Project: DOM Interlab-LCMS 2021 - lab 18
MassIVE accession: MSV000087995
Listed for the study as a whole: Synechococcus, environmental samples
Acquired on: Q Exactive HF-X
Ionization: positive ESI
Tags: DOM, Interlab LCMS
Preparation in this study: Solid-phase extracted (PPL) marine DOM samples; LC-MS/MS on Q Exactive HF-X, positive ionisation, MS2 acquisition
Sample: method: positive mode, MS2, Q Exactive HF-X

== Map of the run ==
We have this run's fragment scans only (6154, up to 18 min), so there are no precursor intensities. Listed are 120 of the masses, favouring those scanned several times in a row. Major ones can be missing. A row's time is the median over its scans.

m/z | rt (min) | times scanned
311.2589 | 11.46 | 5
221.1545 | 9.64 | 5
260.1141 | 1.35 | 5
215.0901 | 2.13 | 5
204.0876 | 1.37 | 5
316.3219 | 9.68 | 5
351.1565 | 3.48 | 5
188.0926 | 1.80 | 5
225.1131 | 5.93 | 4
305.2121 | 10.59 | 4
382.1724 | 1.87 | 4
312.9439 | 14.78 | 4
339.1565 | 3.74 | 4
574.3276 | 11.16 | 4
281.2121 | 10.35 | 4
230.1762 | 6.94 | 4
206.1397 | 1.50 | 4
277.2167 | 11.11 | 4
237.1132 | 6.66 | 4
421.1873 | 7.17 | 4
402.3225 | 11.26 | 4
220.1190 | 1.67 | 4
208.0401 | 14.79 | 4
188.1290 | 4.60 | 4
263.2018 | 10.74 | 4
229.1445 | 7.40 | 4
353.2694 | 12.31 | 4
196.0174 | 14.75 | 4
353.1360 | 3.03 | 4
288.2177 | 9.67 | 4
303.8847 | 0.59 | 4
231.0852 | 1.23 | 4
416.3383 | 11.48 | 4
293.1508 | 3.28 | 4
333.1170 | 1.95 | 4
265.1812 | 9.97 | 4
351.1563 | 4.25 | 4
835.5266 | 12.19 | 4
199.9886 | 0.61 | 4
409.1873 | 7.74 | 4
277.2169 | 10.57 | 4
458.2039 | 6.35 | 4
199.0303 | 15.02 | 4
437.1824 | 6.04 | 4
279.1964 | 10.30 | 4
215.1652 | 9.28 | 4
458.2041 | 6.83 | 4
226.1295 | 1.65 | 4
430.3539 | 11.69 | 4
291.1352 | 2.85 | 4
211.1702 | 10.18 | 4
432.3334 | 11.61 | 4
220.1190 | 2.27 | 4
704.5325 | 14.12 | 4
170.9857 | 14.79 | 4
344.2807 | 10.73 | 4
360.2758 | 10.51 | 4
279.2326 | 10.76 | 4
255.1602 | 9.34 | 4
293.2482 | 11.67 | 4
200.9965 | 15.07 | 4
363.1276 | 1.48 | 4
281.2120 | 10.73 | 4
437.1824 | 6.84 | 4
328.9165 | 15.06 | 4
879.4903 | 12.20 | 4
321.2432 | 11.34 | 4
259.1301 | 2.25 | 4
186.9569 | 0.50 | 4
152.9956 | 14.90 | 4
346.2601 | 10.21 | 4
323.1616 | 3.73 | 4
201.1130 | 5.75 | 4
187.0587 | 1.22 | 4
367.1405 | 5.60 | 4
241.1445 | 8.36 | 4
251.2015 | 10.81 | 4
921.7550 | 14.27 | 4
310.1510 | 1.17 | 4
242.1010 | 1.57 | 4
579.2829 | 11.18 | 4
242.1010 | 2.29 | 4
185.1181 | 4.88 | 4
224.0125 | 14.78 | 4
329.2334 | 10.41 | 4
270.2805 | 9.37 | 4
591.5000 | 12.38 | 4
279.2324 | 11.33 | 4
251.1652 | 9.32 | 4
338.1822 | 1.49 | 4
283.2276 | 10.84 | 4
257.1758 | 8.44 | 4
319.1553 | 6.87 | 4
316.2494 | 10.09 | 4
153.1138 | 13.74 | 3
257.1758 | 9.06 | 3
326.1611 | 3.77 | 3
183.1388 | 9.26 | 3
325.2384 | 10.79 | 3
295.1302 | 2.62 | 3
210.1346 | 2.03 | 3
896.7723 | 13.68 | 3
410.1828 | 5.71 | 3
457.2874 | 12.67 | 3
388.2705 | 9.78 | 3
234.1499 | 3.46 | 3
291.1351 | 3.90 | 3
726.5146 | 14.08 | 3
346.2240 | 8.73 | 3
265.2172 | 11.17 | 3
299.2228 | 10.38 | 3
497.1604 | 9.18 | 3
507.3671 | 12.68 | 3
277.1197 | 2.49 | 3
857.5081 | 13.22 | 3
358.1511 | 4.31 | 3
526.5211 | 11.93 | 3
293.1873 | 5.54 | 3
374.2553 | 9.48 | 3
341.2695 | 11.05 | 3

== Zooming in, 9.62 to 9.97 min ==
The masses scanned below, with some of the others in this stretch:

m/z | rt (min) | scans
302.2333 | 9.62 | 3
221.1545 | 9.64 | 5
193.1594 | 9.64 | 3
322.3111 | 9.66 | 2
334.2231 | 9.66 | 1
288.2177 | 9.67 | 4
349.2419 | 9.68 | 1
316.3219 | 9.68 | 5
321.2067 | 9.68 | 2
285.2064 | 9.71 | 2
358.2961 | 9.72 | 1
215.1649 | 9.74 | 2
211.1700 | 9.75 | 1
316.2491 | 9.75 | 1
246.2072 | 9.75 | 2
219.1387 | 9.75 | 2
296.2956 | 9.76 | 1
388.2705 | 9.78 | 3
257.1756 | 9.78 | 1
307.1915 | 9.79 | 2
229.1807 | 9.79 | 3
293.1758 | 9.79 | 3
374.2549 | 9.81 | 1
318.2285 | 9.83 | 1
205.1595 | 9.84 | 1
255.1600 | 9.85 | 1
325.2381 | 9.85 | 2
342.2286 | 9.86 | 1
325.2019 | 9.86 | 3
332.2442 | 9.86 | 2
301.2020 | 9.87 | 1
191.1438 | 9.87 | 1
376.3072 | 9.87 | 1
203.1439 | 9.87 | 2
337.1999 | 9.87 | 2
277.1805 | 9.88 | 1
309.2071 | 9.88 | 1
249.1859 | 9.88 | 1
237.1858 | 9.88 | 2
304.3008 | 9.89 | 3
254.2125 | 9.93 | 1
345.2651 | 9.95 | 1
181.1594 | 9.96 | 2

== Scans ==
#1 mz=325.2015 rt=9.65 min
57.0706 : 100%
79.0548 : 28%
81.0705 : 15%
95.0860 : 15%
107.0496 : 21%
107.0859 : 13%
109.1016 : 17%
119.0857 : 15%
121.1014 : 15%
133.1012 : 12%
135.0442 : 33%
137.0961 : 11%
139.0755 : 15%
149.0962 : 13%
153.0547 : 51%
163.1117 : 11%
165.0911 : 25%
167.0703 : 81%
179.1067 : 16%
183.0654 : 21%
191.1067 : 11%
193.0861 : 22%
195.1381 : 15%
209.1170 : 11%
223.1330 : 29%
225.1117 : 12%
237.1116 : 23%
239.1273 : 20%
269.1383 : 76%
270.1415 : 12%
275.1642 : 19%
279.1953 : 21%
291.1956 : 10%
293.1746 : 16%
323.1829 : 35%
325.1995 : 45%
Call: Composition C18H29O5+; not identified further.
Peak assignments:
57.0706 C4H9+
79.0548 C6H7+
81.0705 C6H9+
95.0860 C7H11+
107.0496 C7H7O+
107.0859 C8H11+
109.1016 C8H13+
119.0857 C9H11+
133.1012 C10H13+
135.0442 C8H7O2+
137.0961 C9H13O+
139.0755 C8H11O2+
149.0962 C10H13O+
153.0547 C8H9O3+
163.1117 C11H15O+
165.0911 C10H13O2+
167.0703 C9H11O3+
179.1067 C11H15O2+
183.0654 C9H11O4+
191.1067 C12H15O2+
193.0861 C11H13O3+
195.1381 C12H19O2+
209.1170 C12H17O3+
223.1330 C13H19O3+
225.1117 C12H17O4+
237.1116 C13H17O4+ (C5H12O lost)
239.1273 C13H19O4+ (C5H10O lost)
269.1383 C14H21O5+ (C4H8 lost)
275.1642 C17H23O3+
279.1953 C17H27O3+ (CH2O2 lost)
293.1746 C17H25O4+ (CH4O lost)
325.1995 precursor

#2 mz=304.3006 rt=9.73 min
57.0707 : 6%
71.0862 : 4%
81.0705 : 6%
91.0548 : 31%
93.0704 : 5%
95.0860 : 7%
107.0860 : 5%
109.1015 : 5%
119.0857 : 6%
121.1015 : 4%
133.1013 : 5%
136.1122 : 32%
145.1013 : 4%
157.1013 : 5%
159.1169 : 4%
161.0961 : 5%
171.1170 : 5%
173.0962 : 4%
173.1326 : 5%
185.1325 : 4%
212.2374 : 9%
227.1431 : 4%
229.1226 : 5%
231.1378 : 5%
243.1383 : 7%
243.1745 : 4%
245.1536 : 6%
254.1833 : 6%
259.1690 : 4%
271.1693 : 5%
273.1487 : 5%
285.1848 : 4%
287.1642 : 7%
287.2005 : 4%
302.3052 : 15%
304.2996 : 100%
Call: Composition C21H38N+; not identified further.
Peak assignments:
57.0707 C4H9+
71.0862 C5H11+
81.0705 C6H9+
91.0548 C7H7+
93.0704 C7H9+
95.0860 C7H11+
107.0860 C8H11+
109.1015 C8H13+
119.0857 C9H11+
133.1013 C10H13+
136.1122 C9H14N+
145.1013 C11H13+
159.1169 C12H15+
212.2374 C14H30N+ (C7H8 lost)
304.2996 precursor

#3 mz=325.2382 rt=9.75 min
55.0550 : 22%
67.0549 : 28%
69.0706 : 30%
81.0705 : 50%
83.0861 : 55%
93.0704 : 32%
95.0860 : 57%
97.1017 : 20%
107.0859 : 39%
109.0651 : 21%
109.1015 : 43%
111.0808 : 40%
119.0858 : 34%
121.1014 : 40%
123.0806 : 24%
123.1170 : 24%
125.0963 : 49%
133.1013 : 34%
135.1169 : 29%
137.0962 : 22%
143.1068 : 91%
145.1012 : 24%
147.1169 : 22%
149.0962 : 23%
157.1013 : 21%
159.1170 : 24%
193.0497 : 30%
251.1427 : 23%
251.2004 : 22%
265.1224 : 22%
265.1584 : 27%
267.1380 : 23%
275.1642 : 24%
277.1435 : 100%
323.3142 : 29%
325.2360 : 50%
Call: Likely formula C19H32O4 ([M+H]+, ion C19H33O4+).
Peak assignments:
55.0550 C4H7+
67.0549 C5H7+
69.0706 C5H9+
81.0705 C6H9+
83.0861 C6H11+
93.0704 C7H9+
95.0860 C7H11+
97.1017 C7H13+
107.0859 C8H11+
109.0651 C7H9O+
109.1015 C8H13+
111.0808 C7H11O+
119.0858 C9H11+
123.0806 C8H11O+
123.1170 C9H15+
125.0963 C8H13O+
133.1013 C10H13+
135.1169 C10H15+
137.0962 C9H13O+
143.1068 C8H15O2+
145.1012 C11H13+
147.1169 C11H15+
149.0962 C10H13O+
157.1013 C12H13+
159.1170 C12H15+
251.2004 C16H27O2+ (C3H6O2 lost)
325.2360 precursor

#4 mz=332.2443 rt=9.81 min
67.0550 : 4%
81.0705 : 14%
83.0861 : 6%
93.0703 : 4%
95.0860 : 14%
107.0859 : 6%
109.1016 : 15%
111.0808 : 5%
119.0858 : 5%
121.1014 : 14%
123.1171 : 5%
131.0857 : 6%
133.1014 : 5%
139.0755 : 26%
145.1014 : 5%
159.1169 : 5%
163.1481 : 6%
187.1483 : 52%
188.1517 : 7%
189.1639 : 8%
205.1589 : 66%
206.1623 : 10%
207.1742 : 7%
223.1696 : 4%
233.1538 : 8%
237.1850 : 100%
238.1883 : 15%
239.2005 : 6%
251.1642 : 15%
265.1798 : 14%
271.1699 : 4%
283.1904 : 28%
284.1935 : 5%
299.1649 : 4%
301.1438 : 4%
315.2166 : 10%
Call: Composition C17H34NO5+; not identified further.
Peak assignments:
67.0550 C5H7+
81.0705 C6H9+
83.0861 C6H11+
95.0860 C7H11+
107.0859 C8H11+
109.1016 C8H13+
111.0808 C7H11O+
119.0858 C9H11+
123.1171 C9H15+
131.0857 C10H11+
133.1014 C10H13+
139.0755 C8H11O2+
145.1014 C11H13+
159.1169 C12H15+
163.1481 C12H19+
187.1483 C14H19+
189.1639 C14H21+
205.1589 C14H21O+
207.1742 C14H23O+
233.1538 C15H21O2+
237.1850 C15H25O2+
239.2005 C15H27O2+ (C2H7NO3 lost)
251.1642 C15H23O3+
265.1798 C16H25O3+
283.1904 C16H27O4+
315.2166 C17H31O5+ (NH3 lost)

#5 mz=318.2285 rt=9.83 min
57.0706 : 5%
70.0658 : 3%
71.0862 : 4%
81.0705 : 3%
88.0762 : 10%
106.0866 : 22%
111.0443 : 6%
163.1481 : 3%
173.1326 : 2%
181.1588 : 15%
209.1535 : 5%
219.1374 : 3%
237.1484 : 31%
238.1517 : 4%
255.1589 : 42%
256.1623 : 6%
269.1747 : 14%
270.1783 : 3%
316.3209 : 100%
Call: Tentative composition C16H32NO5+.
Peak assignments:
57.0706 C4H9+
71.0862 C5H11+
111.0443 C6H7O2+
181.1588 C12H21O+
209.1535 C13H21O2+
237.1484 C14H21O3+
255.1589 C14H23O4+
269.1747 C15H25O4+

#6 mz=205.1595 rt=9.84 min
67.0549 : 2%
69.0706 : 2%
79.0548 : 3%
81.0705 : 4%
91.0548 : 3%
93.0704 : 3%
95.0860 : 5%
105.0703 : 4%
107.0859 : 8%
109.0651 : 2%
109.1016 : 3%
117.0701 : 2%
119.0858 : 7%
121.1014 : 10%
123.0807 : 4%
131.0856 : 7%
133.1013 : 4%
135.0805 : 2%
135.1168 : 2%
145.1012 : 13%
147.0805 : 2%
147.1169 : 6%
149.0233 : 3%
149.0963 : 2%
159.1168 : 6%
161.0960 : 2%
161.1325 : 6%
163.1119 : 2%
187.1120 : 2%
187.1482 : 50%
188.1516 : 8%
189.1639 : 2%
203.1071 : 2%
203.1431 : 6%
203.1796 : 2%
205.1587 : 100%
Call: Composition C14H21O+; not identified further.
Peak assignments:
67.0549 C5H7+
79.0548 C6H7+
81.0705 C6H9+
91.0548 C7H7+
93.0704 C7H9+
95.0860 C7H11+
105.0703 C8H9+
107.0859 C8H11+ (C6H10O lost)
109.0651 C7H9O+ (C7H12 lost)
109.1016 C8H13+ (C6H8O lost)
119.0858 C9H11+ (C5H10O lost)
123.0807 C8H11O+ (C6H10 lost)
131.0856 C10H11+ (C4H10O lost)
133.1013 C10H13+ (C4H8O lost)
135.1168 C10H15+ (C4H6O lost)
145.1012 C11H13+ (C3H8O lost)
147.1169 C11H15+ (C3H6O lost)
159.1168 C12H15+ (C2H6O lost)
161.1325 C12H17+ (C2H4O lost)
163.1119 C11H15O+ (C3H6 lost)
187.1482 C14H19+ (H2O lost)
205.1587 precursor

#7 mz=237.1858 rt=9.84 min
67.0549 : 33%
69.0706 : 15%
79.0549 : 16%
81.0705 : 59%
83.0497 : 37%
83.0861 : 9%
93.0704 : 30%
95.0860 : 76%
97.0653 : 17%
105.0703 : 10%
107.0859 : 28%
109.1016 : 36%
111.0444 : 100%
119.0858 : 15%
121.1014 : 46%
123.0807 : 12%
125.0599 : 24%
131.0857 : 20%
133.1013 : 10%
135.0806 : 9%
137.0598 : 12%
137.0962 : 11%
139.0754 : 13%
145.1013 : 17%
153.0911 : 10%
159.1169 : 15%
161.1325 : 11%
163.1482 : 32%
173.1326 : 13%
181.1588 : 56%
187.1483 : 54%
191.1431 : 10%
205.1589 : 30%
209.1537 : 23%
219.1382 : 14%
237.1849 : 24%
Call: Composition C15H25O2+; not identified further.
Peak assignments:
67.0549 C5H7+
69.0706 C5H9+
79.0549 C6H7+
81.0705 C6H9+
83.0497 C5H7O+
83.0861 C6H11+
93.0704 C7H9+
95.0860 C7H11+
97.0653 C6H9O+
105.0703 C8H9+
107.0859 C8H11+
109.1016 C8H13+
111.0444 C6H7O2+
119.0858 C9H11+
123.0807 C8H11O+
125.0599 C7H9O2+
133.1013 C10H13+
135.0806 C9H11O+
137.0598 C8H9O2+
137.0962 C9H13O+
139.0754 C8H11O2+ (C7H14 lost)
153.0911 C9H13O2+ (C6H12 lost)
159.1169 C12H15+
161.1325 C12H17+ (C3H8O2 lost)
163.1482 C12H19+ (C3H6O2 lost)
173.1326 C13H17+
181.1588 C12H21O+ (C3H4O lost)
187.1483 C14H19+
191.1431 C13H19O+ (C2H6O lost)
205.1589 C14H21O+ (CH4O lost)
209.1537 C13H21O2+ (C2H4 lost)
237.1849 precursor

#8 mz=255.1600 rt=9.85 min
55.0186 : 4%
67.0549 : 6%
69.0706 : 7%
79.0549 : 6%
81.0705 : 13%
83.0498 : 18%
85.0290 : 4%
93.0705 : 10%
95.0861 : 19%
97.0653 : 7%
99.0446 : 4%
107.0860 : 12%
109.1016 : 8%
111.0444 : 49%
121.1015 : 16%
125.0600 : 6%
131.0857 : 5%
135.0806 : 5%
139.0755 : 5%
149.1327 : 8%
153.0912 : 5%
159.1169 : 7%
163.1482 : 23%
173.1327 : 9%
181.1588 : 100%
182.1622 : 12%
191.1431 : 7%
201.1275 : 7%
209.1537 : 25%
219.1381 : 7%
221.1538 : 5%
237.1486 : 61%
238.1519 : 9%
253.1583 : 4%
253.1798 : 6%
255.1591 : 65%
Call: Composition C14H23O4+; not identified further.
Peak assignments:
67.0549 C5H7+
69.0706 C5H9+
79.0549 C6H7+
81.0705 C6H9+
83.0498 C5H7O+
85.0290 C4H5O2+
93.0705 C7H9+
95.0861 C7H11+
97.0653 C6H9O+
99.0446 C5H7O2+
107.0860 C8H11+
109.1016 C8H13+
111.0444 C6H7O2+
125.0600 C7H9O2+
131.0857 C10H11+
135.0806 C9H11O+
139.0755 C8H11O2+
149.1327 C11H17+
153.0912 C9H13O2+
159.1169 C12H15+
163.1482 C12H19+ (C2H4O4 lost)
173.1327 C13H17+
181.1588 C12H21O+ (C2H2O3 lost)
191.1431 C13H19O+ (CH2O2 + H2O lost)
201.1275 C14H17O+ (3 H2O lost)
209.1537 C13H21O2+ (CH2O2 lost)
219.1381 C14H19O2+ (2 H2O lost)
237.1486 C14H21O3+ (H2O lost)
255.1591 precursor

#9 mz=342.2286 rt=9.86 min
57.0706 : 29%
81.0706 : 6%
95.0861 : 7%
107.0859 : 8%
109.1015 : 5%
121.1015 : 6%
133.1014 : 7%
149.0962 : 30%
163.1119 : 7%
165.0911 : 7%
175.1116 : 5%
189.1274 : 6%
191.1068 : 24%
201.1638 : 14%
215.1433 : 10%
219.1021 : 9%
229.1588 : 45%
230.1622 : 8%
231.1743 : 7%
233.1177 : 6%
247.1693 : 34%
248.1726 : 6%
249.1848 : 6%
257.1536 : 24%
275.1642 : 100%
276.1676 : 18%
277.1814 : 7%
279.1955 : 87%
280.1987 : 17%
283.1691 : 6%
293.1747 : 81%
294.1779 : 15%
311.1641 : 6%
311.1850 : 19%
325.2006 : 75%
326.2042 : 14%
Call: Likely formula C18H28O5 ([M+NH4]+, ion C18H32NO5+).
Peak assignments:
57.0706 C4H9+
81.0706 C6H9+
95.0861 C7H11+
107.0859 C8H11+
109.1015 C8H13+
133.1014 C10H13+
149.0962 C10H13O+
163.1119 C11H15O+
165.0911 C10H13O2+
175.1116 C12H15O+
201.1638 C15H21+
215.1433 C15H19O+
229.1588 C16H21O+
231.1743 C16H23O+
247.1693 C16H23O2+
249.1848 C16H25O2+ (C2H7NO3 lost)
257.1536 C17H21O2+
275.1642 C17H23O3+
277.1814 C17H25O3+
279.1955 C17H27O3+ (CH5NO2 lost)
293.1747 C17H25O4+
311.1850 C17H27O5+ (CH5N lost)
325.2006 C18H29O5+ (NH3 lost)

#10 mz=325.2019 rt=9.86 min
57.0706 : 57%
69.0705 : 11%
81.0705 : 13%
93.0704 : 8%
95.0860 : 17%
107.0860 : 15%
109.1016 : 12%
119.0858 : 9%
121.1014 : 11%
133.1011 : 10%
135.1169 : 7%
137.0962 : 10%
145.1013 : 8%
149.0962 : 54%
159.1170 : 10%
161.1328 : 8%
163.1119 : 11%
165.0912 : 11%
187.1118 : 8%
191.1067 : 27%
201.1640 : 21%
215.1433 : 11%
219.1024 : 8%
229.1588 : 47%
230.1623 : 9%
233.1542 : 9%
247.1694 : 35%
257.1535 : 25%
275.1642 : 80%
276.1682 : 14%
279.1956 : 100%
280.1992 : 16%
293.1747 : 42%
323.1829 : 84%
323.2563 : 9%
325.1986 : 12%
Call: Appears at about the same time as scan 9, and the two masses fit one molecule, C18H28O5, as [M+NH4]+ there and [M+H]+ here. So this ion is probably C18H29O5+.
Peak assignments:
57.0706 C4H9+
69.0705 C5H9+
81.0705 C6H9+
93.0704 C7H9+
95.0860 C7H11+
107.0860 C8H11+
109.1016 C8H13+
119.0858 C9H11+
133.1011 C10H13+
135.1169 C10H15+
137.0962 C9H13O+
145.1013 C11H13+
149.0962 C10H13O+
159.1170 C12H15+
161.1328 C12H17+
163.1119 C11H15O+
165.0912 C10H13O2+
191.1067 C12H15O2+
201.1640 C15H21+
215.1433 C15H19O+
229.1588 C16H21O+
233.1542 C15H21O2+ (C3H8O3 lost)
247.1694 C16H23O2+ (C2H6O3 lost)
257.1535 C17H21O2+
275.1642 C17H23O3+
279.1956 C17H27O3+ (CH2O2 lost)
293.1747 C17H25O4+ (CH4O lost)
325.1986 precursor

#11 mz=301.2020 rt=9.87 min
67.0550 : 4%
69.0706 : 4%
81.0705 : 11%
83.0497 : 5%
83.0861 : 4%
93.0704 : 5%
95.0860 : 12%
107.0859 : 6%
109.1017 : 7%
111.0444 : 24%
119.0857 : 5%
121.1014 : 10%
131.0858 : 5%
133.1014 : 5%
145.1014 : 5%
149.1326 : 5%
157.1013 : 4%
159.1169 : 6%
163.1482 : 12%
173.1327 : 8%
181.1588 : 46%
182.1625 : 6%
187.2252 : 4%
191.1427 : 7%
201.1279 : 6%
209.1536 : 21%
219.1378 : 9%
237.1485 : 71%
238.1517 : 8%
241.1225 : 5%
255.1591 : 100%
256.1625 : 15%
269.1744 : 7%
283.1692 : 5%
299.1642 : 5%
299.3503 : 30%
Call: Likely formula C16H28O5 ([M+H]+, ion C16H29O5+).
Peak assignments:
67.0550 C5H7+
69.0706 C5H9+
81.0705 C6H9+
83.0497 C5H7O+
83.0861 C6H11+
93.0704 C7H9+
95.0860 C7H11+
107.0859 C8H11+
109.1017 C8H13+
111.0444 C6H7O2+
119.0857 C9H11+
131.0858 C10H11+
133.1014 C10H13+
145.1014 C11H13+
149.1326 C11H17+
157.1013 C12H13+
159.1169 C12H15+
163.1482 C12H19+
173.1327 C13H17+
181.1588 C12H21O+
191.1427 C13H19O+
201.1279 C14H17O+
209.1536 C13H21O2+ (C3H8O3 lost)
219.1378 C14H19O2+
237.1485 C14H21O3+
255.1591 C14H23O4+ (C2H6O lost)
269.1744 C15H25O4+ (CH4O lost)

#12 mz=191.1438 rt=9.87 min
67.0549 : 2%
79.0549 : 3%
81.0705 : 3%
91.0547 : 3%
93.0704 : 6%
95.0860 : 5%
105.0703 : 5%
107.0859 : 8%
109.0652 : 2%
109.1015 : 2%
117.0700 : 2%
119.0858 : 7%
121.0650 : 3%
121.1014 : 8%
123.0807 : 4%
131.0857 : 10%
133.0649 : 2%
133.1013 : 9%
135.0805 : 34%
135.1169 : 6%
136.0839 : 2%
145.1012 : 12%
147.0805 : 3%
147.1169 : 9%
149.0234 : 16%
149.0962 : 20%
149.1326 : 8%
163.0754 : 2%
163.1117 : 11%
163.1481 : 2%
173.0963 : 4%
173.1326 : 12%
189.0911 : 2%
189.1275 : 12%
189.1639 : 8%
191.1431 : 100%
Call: Composition C13H19O+; not identified further.
Peak assignments:
67.0549 C5H7+
79.0549 C6H7+
81.0705 C6H9+
91.0547 C7H7+
93.0704 C7H9+ (C6H10O lost)
95.0860 C7H11+ (C6H8O lost)
105.0703 C8H9+ (C5H10O lost)
107.0859 C8H11+ (C5H8O lost)
109.0652 C7H9O+ (C6H10 lost)
109.1015 C8H13+ (C5H6O lost)
117.0700 C9H9+ (C4H10O lost)
119.0858 C9H11+ (C4H8O lost)
121.0650 C8H9O+ (C5H10 lost)
123.0807 C8H11O+ (C5H8 lost)
131.0857 C10H11+ (C3H8O lost)
133.0649 C9H9O+ (C4H10 lost)
133.1013 C10H13+ (C3H6O lost)
135.0805 C9H11O+ (C4H8 lost)
135.1169 C10H15+ (C3H4O lost)
145.1012 C11H13+ (C2H6O lost)
147.0805 C10H11O+ (C3H8 lost)
147.1169 C11H15+ (C2H4O lost)
149.0962 C10H13O+ (C3H6 lost)
149.1326 C11H17+ (C2H2O lost)
163.1117 C11H15O+ (C2H4 lost)
163.1481 C12H19+ (CO lost)
173.1326 C13H17+ (H2O lost)
191.1431 precursor

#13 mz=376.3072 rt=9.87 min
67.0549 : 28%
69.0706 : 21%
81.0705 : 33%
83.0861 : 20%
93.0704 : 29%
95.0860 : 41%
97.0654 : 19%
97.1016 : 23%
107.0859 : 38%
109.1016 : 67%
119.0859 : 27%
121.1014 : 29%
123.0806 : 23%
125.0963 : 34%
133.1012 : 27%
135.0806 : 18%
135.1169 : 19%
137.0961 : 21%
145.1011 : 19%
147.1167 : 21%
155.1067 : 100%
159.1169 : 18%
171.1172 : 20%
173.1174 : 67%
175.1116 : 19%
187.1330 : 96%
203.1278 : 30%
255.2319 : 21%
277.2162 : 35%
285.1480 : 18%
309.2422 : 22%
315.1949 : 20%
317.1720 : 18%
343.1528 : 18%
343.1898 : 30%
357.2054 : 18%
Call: Likely formula C20H38O5 ([M+NH4]+, ion C20H42NO5+). Likely class: Fatty Acyls.
Peak assignments:
67.0549 C5H7+
69.0706 C5H9+
81.0705 C6H9+
83.0861 C6H11+
93.0704 C7H9+
95.0860 C7H11+
97.0654 C6H9O+
97.1016 C7H13+
107.0859 C8H11+
109.1016 C8H13+
119.0859 C9H11+
123.0806 C8H11O+
125.0963 C8H13O+
133.1012 C10H13+
135.0806 C9H11O+
135.1169 C10H15+
137.0961 C9H13O+
145.1011 C11H13+
147.1167 C11H15+
155.1067 C9H15O2+
159.1169 C12H15+
171.1172 C13H15+
173.1174 C9H17O3+
175.1116 C12H15O+
187.1330 C10H19O3+
203.1278 C10H19O4+
255.2319 C16H31O2+
277.2162 C18H29O2+
309.2422 C19H33O3+

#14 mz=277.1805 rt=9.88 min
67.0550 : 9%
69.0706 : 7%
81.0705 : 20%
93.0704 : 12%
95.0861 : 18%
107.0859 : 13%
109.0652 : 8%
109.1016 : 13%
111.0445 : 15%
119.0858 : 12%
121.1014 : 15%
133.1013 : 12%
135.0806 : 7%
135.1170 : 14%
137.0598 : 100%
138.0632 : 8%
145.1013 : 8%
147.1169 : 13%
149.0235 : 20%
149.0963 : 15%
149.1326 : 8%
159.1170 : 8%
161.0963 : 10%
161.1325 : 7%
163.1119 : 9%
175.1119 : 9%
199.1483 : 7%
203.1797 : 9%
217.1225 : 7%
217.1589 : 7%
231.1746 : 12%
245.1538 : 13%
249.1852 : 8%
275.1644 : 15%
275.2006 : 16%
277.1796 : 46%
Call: Composition C17H25O3+; not identified further.
Peak assignments:
67.0550 C5H7+
69.0706 C5H9+
81.0705 C6H9+
93.0704 C7H9+
95.0861 C7H11+
107.0859 C8H11+
109.0652 C7H9O+
109.1016 C8H13+
111.0445 C6H7O2+
119.0858 C9H11+
133.1013 C10H13+
135.0806 C9H11O+
135.1170 C10H15+
137.0598 C8H9O2+
145.1013 C11H13+
147.1169 C11H15+
149.0235 C8H5O3+
149.0963 C10H13O+
149.1326 C11H17+
159.1170 C12H15+
161.0963 C11H13O+
161.1325 C12H17+
163.1119 C11H15O+
175.1119 C12H15O+
199.1483 C15H19+ (C2H6O3 lost)
203.1797 C15H23+ (C2H2O3 lost)
217.1225 C14H17O2+ (C3H8O lost)
217.1589 C15H21O+ (C2H4O2 lost)
231.1746 C16H23O+ (CH2O2 lost)
245.1538 C16H21O2+ (CH4O lost)
249.1852 C16H25O2+ (CO lost)
277.1796 precursor

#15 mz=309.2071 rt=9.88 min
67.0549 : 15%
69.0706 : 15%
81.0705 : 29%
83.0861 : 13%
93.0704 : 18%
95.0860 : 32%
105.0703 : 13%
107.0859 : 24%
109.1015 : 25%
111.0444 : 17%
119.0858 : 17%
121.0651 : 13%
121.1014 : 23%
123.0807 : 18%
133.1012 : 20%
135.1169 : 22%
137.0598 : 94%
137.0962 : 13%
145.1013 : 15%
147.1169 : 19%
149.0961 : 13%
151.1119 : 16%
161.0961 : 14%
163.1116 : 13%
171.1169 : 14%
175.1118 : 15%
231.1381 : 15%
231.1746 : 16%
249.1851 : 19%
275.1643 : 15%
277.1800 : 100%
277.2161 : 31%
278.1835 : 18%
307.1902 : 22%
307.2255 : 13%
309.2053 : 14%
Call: Composition C18H29O4+; not identified further.
Peak assignments:
67.0549 C5H7+
69.0706 C5H9+
81.0705 C6H9+
83.0861 C6H11+
93.0704 C7H9+
95.0860 C7H11+
105.0703 C8H9+
107.0859 C8H11+
109.1015 C8H13+
111.0444 C6H7O2+
119.0858 C9H11+
121.0651 C8H9O+
123.0807 C8H11O+
133.1012 C10H13+
135.1169 C10H15+
137.0598 C8H9O2+
137.0962 C9H13O+
145.1013 C11H13+
147.1169 C11H15+
149.0961 C10H13O+
151.1119 C10H15O+
161.0961 C11H13O+
163.1116 C11H15O+
175.1118 C12H15O+
231.1381 C15H19O2+
231.1746 C16H23O+ (C2H6O3 lost)
249.1851 C16H25O2+ (C2H4O2 lost)
275.1643 C17H23O3+
277.1800 C17H25O3+ (CH4O lost)
309.2053 precursor

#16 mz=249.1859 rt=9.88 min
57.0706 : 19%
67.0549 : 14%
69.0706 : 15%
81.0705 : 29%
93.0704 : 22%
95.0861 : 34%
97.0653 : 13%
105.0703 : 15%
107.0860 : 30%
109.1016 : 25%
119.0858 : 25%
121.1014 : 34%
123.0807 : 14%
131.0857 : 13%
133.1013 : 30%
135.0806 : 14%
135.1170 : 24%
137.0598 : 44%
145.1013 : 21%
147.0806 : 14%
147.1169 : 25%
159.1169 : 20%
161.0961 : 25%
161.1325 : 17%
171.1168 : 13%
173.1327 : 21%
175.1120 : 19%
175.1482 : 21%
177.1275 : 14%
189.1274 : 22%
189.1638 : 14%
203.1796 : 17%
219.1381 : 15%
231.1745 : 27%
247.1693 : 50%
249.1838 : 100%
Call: Composition C16H25O2+; not identified further.
Peak assignments:
57.0706 C4H9+
67.0549 C5H7+
69.0706 C5H9+
81.0705 C6H9+
93.0704 C7H9+
95.0861 C7H11+
97.0653 C6H9O+
105.0703 C8H9+
107.0860 C8H11+
109.1016 C8H13+
119.0858 C9H11+
123.0807 C8H11O+
131.0857 C10H11+
133.1013 C10H13+
135.0806 C9H11O+
135.1170 C10H15+
137.0598 C8H9O2+
145.1013 C11H13+
147.0806 C10H11O+
147.1169 C11H15+
159.1169 C12H15+ (C4H10O2 lost)
161.0961 C11H13O+ (C5H12O lost)
161.1325 C12H17+ (C4H8O2 lost)
171.1168 C13H15+
173.1327 C13H17+ (C3H8O2 lost)
175.1120 C12H15O+ (C4H10O lost)
175.1482 C13H19+ (C3H6O2 lost)
177.1275 C12H17O+ (C4H8O lost)
189.1274 C13H17O+ (C3H8O lost)
189.1638 C14H21+ (C2H4O2 lost)
203.1796 C15H23+ (CH2O2 lost)
219.1381 C14H19O2+ (C2H6 lost)
231.1745 C16H23O+ (H2O lost)
249.1838 precursor

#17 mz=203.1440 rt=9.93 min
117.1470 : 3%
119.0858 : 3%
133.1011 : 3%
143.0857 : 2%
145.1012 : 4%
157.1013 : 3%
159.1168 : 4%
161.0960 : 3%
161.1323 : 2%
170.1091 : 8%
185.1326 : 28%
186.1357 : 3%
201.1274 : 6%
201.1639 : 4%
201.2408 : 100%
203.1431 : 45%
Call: Composition C14H19O+; not identified further. Much of the strong signal is not assigned to this ion.

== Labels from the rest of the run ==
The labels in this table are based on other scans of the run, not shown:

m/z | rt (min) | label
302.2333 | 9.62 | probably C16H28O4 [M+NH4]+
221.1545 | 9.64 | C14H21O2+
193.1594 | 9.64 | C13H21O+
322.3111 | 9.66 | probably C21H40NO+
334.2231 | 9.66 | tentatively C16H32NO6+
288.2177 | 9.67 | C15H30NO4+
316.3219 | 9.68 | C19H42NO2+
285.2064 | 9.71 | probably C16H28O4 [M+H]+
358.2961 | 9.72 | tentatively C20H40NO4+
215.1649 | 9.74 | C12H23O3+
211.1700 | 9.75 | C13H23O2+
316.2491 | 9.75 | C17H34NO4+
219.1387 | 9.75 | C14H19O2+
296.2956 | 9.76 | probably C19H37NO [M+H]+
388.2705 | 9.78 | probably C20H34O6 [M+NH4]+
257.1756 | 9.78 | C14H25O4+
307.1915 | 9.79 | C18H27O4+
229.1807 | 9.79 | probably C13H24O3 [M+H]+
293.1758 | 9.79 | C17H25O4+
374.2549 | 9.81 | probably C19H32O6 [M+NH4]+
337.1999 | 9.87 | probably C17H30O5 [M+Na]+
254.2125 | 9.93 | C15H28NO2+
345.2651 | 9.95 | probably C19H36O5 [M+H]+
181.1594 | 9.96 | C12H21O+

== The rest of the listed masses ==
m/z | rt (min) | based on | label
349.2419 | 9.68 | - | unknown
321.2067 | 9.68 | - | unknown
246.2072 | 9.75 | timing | probably [M+NH4]+ of the molecule that gives 229.1807 (C13H24O3)
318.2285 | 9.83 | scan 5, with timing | probably [M+NH4]+ of the molecule that gives 301.2020 (C16H28O5)
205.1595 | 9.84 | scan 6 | C14H21O+
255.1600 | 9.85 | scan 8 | C14H23O4+
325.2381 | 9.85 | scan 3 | probably C19H32O4 [M+H]+
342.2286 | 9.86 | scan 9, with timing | probably [M+NH4]+ of the molecule that gives 325.2019 (C18H28O5)
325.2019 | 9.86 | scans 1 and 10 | probably C18H28O5 [M+H]+
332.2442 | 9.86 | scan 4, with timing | probably [M+NH4]+ of the molecule that gives 337.1999 (C17H30O5)
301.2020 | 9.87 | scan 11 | probably C16H28O5 [M+H]+
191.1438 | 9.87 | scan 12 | C13H19O+
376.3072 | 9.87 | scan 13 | probably C20H38O5 [M+NH4]+
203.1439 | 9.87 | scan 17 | probably C14H19O+ (the spectrum may be mixed)
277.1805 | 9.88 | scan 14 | C17H25O3+
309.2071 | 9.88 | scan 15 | C18H29O4+
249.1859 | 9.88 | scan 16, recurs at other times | C16H25O2+ (perhaps background, or a peak's tail)
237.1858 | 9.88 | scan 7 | C15H25O2+
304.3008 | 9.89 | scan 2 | C21H38N+

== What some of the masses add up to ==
- At 9.79 min, 2 masses probably come from one molecule, C13H24O3: 229.1807 [M+H]+ and 246.2072 [M+NH4]+.
- At 9.86 min, 2 masses probably come from one molecule, C18H28O5: 325.2019 [M+H]+ and 342.2286 [M+NH4]+.
- At 9.87 min, 2 masses probably come from one molecule, C16H28O5: 301.2020 [M+H]+ and 318.2285 [M+NH4]+.
- At 9.87 min, 2 masses probably come from one molecule, C17H30O5: 337.1999 [M+Na]+ and 332.2442 [M+NH4]+.